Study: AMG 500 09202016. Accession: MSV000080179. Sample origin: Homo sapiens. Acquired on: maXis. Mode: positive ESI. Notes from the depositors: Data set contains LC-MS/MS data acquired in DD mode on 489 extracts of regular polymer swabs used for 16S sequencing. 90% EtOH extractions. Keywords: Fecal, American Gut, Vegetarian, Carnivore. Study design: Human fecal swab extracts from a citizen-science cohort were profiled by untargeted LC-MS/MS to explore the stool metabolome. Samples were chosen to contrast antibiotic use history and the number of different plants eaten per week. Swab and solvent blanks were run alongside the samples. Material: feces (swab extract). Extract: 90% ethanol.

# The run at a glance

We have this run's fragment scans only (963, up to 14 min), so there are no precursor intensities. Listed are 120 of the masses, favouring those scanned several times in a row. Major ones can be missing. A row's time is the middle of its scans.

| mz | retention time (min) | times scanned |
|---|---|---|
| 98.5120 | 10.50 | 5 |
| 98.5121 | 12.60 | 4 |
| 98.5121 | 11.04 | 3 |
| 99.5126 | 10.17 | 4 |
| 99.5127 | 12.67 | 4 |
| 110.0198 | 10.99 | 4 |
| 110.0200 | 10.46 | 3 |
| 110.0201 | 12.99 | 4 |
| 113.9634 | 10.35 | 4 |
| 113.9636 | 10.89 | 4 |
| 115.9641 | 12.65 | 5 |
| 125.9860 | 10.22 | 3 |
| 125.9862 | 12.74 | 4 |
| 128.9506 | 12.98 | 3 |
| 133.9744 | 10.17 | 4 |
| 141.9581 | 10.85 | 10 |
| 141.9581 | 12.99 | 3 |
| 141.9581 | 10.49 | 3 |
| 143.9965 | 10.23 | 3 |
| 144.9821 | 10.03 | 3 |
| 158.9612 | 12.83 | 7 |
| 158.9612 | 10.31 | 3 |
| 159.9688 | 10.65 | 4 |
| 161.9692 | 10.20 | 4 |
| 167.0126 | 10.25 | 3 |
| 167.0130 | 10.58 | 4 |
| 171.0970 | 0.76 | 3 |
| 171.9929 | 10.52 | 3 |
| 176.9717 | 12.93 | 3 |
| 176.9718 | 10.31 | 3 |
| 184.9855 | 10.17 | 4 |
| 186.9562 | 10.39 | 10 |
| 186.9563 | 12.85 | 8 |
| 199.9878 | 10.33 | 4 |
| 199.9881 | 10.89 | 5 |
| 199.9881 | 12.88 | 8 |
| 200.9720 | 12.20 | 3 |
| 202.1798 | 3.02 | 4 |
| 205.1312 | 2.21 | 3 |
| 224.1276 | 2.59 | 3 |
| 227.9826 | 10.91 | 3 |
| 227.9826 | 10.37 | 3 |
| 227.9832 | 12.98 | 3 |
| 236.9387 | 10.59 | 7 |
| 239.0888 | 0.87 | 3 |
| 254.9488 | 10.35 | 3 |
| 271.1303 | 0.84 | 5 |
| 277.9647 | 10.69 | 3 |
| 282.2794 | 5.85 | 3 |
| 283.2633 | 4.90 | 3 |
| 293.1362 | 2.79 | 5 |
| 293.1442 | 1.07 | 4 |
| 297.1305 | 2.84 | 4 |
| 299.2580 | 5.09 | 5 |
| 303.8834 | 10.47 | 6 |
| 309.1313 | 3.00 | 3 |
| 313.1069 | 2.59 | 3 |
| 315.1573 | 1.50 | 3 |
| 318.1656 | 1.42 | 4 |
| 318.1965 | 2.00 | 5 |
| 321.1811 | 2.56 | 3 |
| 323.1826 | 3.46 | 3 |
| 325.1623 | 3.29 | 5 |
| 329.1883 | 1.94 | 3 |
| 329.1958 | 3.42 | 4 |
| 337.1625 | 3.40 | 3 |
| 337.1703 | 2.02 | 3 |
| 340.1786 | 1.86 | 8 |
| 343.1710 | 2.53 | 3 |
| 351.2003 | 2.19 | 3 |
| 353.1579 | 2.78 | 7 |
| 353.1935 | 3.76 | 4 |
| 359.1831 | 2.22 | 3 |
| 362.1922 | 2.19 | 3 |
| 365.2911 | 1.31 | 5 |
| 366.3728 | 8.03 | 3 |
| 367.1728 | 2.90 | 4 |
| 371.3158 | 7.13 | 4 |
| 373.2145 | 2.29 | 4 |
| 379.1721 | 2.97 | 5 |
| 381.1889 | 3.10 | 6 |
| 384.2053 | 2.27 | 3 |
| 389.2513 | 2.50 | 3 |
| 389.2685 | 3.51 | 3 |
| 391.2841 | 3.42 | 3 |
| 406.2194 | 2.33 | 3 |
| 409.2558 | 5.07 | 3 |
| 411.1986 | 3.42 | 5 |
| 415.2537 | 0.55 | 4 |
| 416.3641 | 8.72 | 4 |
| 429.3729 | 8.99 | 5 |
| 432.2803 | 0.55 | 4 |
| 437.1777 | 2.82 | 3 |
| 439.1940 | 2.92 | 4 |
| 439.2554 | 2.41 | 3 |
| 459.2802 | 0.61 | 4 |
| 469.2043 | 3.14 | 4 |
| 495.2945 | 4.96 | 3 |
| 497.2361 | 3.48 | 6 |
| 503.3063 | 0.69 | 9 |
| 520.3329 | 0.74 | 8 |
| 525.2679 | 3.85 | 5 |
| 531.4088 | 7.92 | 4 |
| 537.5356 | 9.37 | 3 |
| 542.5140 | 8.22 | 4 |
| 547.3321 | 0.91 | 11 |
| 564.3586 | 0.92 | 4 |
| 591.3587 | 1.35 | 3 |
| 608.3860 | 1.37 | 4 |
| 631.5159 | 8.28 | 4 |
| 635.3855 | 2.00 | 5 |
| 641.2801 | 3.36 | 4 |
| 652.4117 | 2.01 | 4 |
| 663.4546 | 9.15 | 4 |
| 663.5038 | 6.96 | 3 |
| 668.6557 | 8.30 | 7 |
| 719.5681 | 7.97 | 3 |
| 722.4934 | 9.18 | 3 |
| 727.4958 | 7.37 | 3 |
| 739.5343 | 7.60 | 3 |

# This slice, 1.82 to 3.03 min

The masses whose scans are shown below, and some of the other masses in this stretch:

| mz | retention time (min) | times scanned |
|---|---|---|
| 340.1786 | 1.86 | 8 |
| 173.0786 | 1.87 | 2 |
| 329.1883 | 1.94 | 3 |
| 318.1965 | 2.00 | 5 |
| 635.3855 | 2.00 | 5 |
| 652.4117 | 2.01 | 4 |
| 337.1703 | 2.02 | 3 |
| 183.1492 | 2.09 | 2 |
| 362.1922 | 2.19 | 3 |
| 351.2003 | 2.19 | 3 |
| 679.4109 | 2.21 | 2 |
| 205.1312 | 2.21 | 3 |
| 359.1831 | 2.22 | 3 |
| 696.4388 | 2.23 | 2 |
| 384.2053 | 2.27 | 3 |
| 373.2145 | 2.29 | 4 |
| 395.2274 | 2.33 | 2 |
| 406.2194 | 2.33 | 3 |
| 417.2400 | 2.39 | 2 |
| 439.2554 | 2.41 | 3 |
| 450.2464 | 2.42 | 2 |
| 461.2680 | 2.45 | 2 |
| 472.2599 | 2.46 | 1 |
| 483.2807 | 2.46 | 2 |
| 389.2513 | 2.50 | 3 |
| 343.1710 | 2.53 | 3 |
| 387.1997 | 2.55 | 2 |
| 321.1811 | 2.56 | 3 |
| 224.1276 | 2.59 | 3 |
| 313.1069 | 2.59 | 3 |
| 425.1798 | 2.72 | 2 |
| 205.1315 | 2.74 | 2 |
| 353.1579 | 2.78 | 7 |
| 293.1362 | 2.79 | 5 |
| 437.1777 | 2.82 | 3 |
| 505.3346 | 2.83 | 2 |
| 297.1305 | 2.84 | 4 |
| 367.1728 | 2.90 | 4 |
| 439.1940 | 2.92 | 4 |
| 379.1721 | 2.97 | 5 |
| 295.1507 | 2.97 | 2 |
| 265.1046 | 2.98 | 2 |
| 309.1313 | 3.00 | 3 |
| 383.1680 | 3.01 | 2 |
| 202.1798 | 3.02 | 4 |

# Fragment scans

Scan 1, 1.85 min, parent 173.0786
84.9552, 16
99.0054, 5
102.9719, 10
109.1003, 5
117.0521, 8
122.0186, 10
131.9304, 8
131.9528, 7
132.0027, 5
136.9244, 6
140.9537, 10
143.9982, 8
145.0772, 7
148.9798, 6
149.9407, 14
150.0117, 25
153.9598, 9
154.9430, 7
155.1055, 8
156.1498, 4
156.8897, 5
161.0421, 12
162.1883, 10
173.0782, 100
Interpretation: Tentative composition C6H14NaO4+. This spectrum alone may not be enough to confirm it. Much of the strong signal is not assigned to this ion.

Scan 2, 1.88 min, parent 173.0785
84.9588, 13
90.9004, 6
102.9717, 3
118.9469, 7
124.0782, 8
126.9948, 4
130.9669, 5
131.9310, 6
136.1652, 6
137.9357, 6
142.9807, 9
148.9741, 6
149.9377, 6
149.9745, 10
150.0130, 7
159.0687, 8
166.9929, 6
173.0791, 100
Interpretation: Tentative composition C6H14NaO4+. This ion alone may not settle the call.

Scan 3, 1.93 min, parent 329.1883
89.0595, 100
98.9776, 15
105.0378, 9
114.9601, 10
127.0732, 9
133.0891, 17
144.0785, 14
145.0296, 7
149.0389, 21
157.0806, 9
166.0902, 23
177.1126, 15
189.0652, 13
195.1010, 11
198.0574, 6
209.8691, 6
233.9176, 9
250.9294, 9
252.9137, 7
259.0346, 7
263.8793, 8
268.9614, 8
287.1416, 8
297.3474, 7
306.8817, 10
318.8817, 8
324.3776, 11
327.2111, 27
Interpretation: Tentative composition C19H25N2O3+. This scan alone may not settle the call. (p = 0.73).
Peak assignments:
- 133.0891 = C9H11N+•
- 189.0652 = C10H9N2O2+
- 195.1010 = C11H15O3+

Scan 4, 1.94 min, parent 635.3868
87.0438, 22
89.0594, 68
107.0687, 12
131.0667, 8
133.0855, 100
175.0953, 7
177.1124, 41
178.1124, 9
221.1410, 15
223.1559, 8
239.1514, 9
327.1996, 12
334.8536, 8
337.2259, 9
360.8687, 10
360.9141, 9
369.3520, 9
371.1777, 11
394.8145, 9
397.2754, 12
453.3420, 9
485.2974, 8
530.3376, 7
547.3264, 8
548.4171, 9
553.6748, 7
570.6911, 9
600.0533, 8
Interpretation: Likely HO-PEG14-OH, OCCOCCOCCOCCOCCOCCOCCOCCOCCOCCOCCOCCOCCOCCO (C28H58O15, [M+H]+). (p = 0.85).
Structure candidates for C28H58O15 [M+H]+, most likely first:
- HO-PEG14-OH, OCCOCCOCCOCCOCCOCCOCCOCCOCCOCCOCCOCCOCCOCCO (0.85)
- not listed (0.15)
Peak assignments:
- 87.0438 = C4H7O2+
- 89.0594 = C4H9O2+ (*CCOCCO)
- 133.0855 = C6H13O3+ (*CCOCCOCCO)
- 175.0953 = C8H15O4+
- 177.1124 = C8H17O4+ (*CCOCCOCCOCCO)
- 327.1996 = C14H31O8+ (*OCCOCCOCCOCCOCCOCCOCCO)
- 453.3420 = C23H49O8+
- 485.2974 = C22H45O11+ (*CCOCCOCCOCCOCCOCCOCCOCCOCCOCCOCCO)

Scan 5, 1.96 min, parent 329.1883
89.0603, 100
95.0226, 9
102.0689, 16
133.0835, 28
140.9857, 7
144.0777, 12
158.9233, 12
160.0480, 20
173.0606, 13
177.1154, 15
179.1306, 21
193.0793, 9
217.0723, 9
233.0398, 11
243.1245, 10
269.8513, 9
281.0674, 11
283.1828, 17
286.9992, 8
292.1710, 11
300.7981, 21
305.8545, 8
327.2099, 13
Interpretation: Tentative composition C19H25N2O3+. This scan alone may not settle the call. (p = 0.73).
Peak assignments:
- 173.0606 = C11H9O2+
- 177.1154 = C11H15NO+•
- 179.1306 = C11H17NO+•
- 243.1245 = C15H17NO2+•

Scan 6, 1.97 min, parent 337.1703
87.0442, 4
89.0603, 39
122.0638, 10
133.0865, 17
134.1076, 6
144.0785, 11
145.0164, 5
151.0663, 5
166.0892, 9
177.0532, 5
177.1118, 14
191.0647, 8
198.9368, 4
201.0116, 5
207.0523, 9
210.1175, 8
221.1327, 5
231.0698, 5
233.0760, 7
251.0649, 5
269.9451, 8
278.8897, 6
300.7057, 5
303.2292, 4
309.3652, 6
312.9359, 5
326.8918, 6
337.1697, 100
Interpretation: No confident match or formula.

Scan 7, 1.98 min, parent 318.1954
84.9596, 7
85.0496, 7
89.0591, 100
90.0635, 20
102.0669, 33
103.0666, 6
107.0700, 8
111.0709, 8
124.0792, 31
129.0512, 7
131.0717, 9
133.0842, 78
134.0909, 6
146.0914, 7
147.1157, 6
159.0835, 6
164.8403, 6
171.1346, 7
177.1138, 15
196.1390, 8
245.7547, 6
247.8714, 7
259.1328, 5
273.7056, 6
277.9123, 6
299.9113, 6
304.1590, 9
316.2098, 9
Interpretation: Not annotated.

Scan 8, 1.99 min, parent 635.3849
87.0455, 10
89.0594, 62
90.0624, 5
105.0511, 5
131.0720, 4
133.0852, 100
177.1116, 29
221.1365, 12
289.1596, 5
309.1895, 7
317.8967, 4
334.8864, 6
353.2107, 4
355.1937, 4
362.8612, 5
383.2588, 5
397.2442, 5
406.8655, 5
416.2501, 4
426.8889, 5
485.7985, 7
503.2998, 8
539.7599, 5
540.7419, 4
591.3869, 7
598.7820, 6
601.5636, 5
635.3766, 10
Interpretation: Likely HO-PEG14-OH, OCCOCCOCCOCCOCCOCCOCCOCCOCCOCCOCCOCCOCCOCCO (C28H58O15, [M+H]+). This scan alone may not settle the call. (p = 0.77).
Structure candidates for C28H58O15 [M+H]+, most likely first:
- HO-PEG14-OH, OCCOCCOCCOCCOCCOCCOCCOCCOCCOCCOCCOCCOCCOCCO (0.77)
- not listed (0.23)
Peak assignments:
- 89.0594 = C4H9O2+ (*CCOCCO)
- 133.0852 = C6H13O3+ (*CCOCCOCCO)
- 177.1116 = C8H17O4+ (*CCOCCOCCOCCO)
- 289.1596 = C21H21O+
- 309.1895 = C14H29O7+ (*CCOCCOCCOCCOCCOCCOCCO)
- 397.2442 = C18H37O9+ (*CCOCCOCCOCCOCCOCCOCCOCCOCCO)

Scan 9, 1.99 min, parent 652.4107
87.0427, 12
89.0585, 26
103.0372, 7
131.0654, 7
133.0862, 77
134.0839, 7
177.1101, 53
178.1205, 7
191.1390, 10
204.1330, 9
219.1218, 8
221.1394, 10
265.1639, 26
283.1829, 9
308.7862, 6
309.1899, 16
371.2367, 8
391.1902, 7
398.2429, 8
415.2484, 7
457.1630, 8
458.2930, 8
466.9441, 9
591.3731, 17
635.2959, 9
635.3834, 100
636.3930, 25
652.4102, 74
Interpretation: Elutes with scan 4, and together they fit one molecule, C28H58O15, as [M+H]+ there and [M+NH4]+ here. Likely HO-PEG14-OH, OCCOCCOCCOCCOCCOCCOCCOCCOCCOCCOCCOCCOCCOCCO (C28H58O15, [M+NH4]+). (p = 0.85).
Structure candidates for C28H58O15 [M+NH4]+, most likely first:
- HO-PEG14-OH, OCCOCCOCCOCCOCCOCCOCCOCCOCCOCCOCCOCCOCCOCCO (0.85)
- not listed (0.15)
Peak assignments:
- 133.0862 = C6H13O3+ (*CCOCCOCCO)
- 219.1218 = C10H19O5+
- 221.1394 = C10H21O5+ (*CCOCCOCCOCCOCCO)
- 265.1639 = C12H25O6+ (*CCOCCOCCOCCOCCOCCO)
- 309.1899 = C14H29O7+ (*CCOCCOCCOCCOCCOCCOCCO)
- 458.2930 = C20H44NO10+
- 635.3834 = C28H59O15+ (NH3 lost)
- 652.4102 = precursor

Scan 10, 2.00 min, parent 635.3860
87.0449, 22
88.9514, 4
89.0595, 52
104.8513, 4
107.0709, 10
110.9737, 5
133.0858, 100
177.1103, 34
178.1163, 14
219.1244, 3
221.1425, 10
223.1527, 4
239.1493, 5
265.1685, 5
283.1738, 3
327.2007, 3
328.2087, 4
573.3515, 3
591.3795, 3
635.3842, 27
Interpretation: Tentatively HO-PEG14-OH, OCCOCCOCCOCCOCCOCCOCCOCCOCCOCCOCCOCCOCCOCCO (C28H58O15, [M+H]+). (p = 0.65).
Structure candidates for C28H58O15 [M+H]+, most likely first:
- HO-PEG14-OH, OCCOCCOCCOCCOCCOCCOCCOCCOCCOCCOCCOCCOCCOCCO (0.65)
- not listed (0.35)
Peak assignments:
- 87.0449 = C4H7O2+
- 89.0595 = C4H9O2+
- 107.0709 = C4H11O3+
- 133.0858 = C6H13O3+
- 223.1527 = C10H23O5+
- 239.1493 = C10H23O6+
- 635.3842 = precursor

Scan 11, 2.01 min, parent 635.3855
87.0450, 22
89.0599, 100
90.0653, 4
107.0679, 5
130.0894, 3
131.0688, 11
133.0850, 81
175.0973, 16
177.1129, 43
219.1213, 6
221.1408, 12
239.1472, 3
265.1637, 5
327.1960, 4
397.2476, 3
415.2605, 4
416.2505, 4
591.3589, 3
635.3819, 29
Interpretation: Ion formula C28H59O15+; adduct and structure open. (p = 1.00).
Peak assignments:
- 87.0450 = C4H7O2+
- 89.0599 = C4H9O2+
- 133.0850 = C6H13O3+
- 175.0973 = C8H15O4+
- 177.1129 = C8H17O4+
- 219.1213 = C10H19O5+
- 265.1637 = C12H25O6+
- 635.3819 = precursor

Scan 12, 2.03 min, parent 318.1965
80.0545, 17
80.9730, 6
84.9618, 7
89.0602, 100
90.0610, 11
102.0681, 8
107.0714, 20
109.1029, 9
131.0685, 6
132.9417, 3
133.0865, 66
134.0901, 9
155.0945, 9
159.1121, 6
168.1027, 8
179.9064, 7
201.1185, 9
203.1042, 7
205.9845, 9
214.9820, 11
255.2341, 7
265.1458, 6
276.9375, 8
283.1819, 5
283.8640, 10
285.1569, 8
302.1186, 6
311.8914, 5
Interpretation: Not annotated.

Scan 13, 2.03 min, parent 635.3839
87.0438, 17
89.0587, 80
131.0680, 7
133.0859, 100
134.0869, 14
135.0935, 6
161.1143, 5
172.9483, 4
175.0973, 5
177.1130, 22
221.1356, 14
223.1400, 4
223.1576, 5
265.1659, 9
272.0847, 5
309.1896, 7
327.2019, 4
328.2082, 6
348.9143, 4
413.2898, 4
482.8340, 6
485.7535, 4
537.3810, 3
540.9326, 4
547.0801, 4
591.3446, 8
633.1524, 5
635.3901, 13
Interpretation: Tentatively HO-PEG14-OH, OCCOCCOCCOCCOCCOCCOCCOCCOCCOCCOCCOCCOCCOCCO (C28H58O15, [M+H]+). (p = 0.64).
Structure candidates for C28H58O15 [M+H]+, most likely first:
- HO-PEG14-OH, OCCOCCOCCOCCOCCOCCOCCOCCOCCOCCOCCOCCOCCOCCO (0.64)
- not listed (0.36)
Peak assignments:
- 87.0438 = C4H7O2+
- 89.0587 = C4H9O2+
- 133.0859 = C6H13O3+
- 175.0973 = C8H15O4+
- 177.1130 = C8H17O4+
- 265.1659 = C12H25O6+
- 309.1896 = C14H29O7+
- 635.3901 = precursor

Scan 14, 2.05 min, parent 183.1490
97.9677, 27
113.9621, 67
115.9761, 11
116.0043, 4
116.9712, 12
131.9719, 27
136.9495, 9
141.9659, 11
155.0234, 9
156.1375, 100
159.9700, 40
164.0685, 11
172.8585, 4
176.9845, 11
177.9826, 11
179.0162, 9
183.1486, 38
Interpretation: Likely formula C10H18N2O ([M+H]+, ion C10H19N2O+). Much of the strong signal is not assigned to this ion.

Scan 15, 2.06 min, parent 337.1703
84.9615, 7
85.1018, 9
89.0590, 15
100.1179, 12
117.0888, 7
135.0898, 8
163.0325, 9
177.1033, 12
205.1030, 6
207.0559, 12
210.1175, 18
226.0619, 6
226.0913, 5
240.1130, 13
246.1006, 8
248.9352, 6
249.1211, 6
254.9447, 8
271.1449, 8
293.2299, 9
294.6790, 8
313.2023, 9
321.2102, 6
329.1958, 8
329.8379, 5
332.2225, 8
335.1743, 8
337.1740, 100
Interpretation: No confident match or formula.

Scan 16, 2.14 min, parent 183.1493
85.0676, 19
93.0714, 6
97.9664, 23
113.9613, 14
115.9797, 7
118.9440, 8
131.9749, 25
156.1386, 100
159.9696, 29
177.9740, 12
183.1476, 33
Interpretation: Likely formula C10H18N2O ([M+H]+, ion C10H19N2O+).

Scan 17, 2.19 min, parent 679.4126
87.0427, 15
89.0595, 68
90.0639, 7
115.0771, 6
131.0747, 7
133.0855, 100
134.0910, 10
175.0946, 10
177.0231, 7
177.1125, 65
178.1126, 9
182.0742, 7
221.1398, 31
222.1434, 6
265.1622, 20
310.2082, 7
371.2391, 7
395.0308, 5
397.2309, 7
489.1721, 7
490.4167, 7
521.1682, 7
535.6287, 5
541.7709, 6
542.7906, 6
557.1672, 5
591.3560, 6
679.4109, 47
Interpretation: Likely HO-PEG15-OH, OCCOCCOCCOCCOCCOCCOCCOCCOCCOCCOCCOCCOCCOCCOCCO (C30H62O16, [M+H]+). This scan alone may not settle the call. (p = 0.77).
Structure candidates for C30H62O16 [M+H]+, most likely first:
- HO-PEG15-OH, OCCOCCOCCOCCOCCOCCOCCOCCOCCOCCOCCOCCOCCOCCOCCO (0.77)
- not listed (0.23)
Peak assignments:
- 89.0595 = C4H9O2+ (*CCOCCO)
- 133.0855 = C6H13O3+ (*CCOCCOCCO)
- 177.1125 = C8H17O4+ (*CCOCCOCCOCCO)
- 371.2391 = C27H31O+
- 591.3560 = C26H55O14+ (*OCCOCCOCCOCCOCCOCCOCCOCCOCCOCCOCCOCCOCCO)
- 679.4109 = precursor

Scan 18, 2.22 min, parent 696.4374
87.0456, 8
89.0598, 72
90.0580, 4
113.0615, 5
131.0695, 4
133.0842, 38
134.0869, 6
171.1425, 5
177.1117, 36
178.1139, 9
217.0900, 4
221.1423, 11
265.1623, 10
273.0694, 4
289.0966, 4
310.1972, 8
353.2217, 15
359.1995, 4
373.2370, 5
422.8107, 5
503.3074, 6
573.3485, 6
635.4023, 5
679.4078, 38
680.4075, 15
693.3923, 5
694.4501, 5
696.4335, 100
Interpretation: Appears at about the same time as scan 17, and together they fit one molecule, C30H62O16, as [M+H]+ there and [M+NH4]+ here. That would make the ion C30H66NO16+.
Peak assignments:
- 89.0598 = C4H9O2+
- 131.0695 = C6H11O3+
- 177.1117 = C8H17O4+
- 221.1423 = C13H19NO2+•
- 353.2217 = C19H31NO5+•
- 359.1995 = C25H27O2+
- 373.2370 = C23H33O4+
- 503.3074 = C22H47O12+
- 679.4078 = C30H63O16+ (NH3 lost)
- 680.4075 = C29H62NO16+ (CH4 lost)
- 696.4335 = precursor

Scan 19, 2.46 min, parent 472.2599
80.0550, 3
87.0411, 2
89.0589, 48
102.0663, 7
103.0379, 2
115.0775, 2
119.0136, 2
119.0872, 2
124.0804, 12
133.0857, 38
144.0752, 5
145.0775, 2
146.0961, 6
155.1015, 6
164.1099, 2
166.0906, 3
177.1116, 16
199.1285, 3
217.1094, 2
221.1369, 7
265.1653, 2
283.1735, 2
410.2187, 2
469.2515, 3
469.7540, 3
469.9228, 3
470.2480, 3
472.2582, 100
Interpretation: No confident match or formula.

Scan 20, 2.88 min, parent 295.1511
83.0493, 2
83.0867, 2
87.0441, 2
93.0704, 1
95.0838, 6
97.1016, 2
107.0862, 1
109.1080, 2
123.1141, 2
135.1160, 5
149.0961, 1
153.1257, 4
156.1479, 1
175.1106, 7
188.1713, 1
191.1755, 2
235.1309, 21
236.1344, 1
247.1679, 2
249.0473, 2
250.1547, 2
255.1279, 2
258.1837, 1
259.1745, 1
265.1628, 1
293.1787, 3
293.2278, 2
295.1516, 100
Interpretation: Likely formula C14H24O5 ([M+Na]+, ion C14H24NaO5+). (p = 0.91).
Structure candidates for C14H24O5 [M+Na]+, most likely first:
- CC(=O)OCC(C)C1OCC(OC(C)=O)C(C)C1C (0.07)
- [(2R,3S,6S)-2-acetyloxy-6-pentyloxan-3-yl] acetate, CCCCCC1CCC(OC(C)=O)C(OC(C)=O)O1 (0.07)
- CC(=O)OC1CC(C(C)(C)O)C(OC(C)=O)CC1C (0.05)
- not listed (0.81)
Peak assignments:
- 83.0493 = C5H7O+
- 87.0441 = C4H7O2+
- 93.0704 = C7H9+
- 97.1016 = C7H13+
- 107.0862 = C8H11+
- 135.1160 = C10H15+
- 149.0961 = C10H13O+
- 153.1257 = C8H18NaO+
- 175.1106 = C12H15O+
- 235.1309 = C12H20NaO3+ (C2H4O2 lost)
- 295.1516 = precursor

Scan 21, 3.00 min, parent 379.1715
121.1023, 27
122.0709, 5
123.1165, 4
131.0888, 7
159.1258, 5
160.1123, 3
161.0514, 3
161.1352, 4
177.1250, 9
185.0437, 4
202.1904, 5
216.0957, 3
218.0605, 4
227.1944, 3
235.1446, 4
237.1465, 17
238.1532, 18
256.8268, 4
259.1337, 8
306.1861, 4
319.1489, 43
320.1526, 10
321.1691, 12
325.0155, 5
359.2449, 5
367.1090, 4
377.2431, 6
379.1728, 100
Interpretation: Ion formula C18H28NaO7+; adduct and structure open. This scan alone may not settle the call.

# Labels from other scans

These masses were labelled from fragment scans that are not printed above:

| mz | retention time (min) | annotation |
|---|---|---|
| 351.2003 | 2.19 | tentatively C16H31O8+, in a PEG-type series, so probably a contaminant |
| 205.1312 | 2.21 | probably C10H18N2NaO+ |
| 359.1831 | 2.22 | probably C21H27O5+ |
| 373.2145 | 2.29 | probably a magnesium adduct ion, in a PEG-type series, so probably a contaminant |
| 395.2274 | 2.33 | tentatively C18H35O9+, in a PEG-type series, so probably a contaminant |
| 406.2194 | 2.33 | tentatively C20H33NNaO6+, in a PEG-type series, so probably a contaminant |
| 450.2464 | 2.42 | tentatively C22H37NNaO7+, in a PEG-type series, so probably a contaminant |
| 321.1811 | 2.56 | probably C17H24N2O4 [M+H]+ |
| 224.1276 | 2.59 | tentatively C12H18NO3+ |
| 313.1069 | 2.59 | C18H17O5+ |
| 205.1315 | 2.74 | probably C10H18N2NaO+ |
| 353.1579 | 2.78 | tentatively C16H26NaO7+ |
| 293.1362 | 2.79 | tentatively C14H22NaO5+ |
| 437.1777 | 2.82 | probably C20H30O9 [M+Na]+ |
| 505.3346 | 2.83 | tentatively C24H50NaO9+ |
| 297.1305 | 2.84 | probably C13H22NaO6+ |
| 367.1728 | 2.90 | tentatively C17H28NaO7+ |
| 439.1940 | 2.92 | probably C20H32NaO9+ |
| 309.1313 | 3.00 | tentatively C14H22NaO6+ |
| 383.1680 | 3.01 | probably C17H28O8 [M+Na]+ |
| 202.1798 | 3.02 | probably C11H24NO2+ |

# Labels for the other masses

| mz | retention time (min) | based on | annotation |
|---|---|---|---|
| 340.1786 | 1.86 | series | probably a PEG-type polymer or detergent, in a series with steps of C2H4O |
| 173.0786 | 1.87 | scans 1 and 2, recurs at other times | tentatively C6H14NaO4+ (the spectrum may be mixed) (perhaps background, or a peak's tail) |
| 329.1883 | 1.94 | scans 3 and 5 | tentatively C19H25N2O3+ |
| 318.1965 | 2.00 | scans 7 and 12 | no label |
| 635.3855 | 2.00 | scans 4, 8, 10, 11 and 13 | likely HO-PEG14-OH, C28H58O15 [M+H]+, usually a lab contaminant |
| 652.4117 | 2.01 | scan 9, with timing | probably [M+NH4]+ of the molecule that gives 635.3855 (likely HO-PEG14-OH), usually a lab contaminant |
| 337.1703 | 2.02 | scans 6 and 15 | no label |
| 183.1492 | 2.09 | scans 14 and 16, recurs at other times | probably C10H18N2O [M+H]+ (the spectrum may be mixed) (perhaps background, or a peak's tail) |
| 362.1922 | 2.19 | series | probably a PEG-type polymer or detergent, in a series with steps of C2H4O |
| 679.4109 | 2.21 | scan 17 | likely HO-PEG15-OH, C30H62O16 [M+H]+, usually a lab contaminant |
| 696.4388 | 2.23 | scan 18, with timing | probably [M+NH4]+ of the molecule that gives 679.4109 (likely HO-PEG15-OH), usually a lab contaminant |
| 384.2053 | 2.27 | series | probably a PEG-type polymer or detergent, in a series with steps of C2H4O |
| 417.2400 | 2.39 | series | probably a PEG-type polymer or detergent, in a series with steps of C2H4O |
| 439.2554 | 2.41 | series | probably a PEG-type polymer or detergent, in a series with steps of C2H4O |
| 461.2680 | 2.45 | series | probably a PEG-type polymer or detergent, in a series with steps of C2H4O |
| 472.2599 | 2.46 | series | probably a PEG-type polymer or detergent, in a series with steps of C2H4O |
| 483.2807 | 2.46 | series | probably a PEG-type polymer or detergent, in a series with steps of C2H4O |
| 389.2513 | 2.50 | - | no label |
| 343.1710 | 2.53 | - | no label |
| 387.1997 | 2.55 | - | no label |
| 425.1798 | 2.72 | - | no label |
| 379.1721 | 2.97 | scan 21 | probably C18H28NaO7+ |
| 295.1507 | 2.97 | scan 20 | probably C14H24O5 [M+Na]+ |
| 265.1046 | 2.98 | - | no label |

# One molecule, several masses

- At 2.00 min, 2 masses probably come from one molecule, likely HO-PEG14-OH (C28H58O15), usually a lab contaminant: 635.3855 [M+H]+ and 652.4117 [M+NH4]+.
- At 2.21 min, 2 masses probably come from one molecule, likely HO-PEG15-OH (C30H62O16), usually a lab contaminant: 679.4109 [M+H]+ and 696.4388 [M+NH4]+.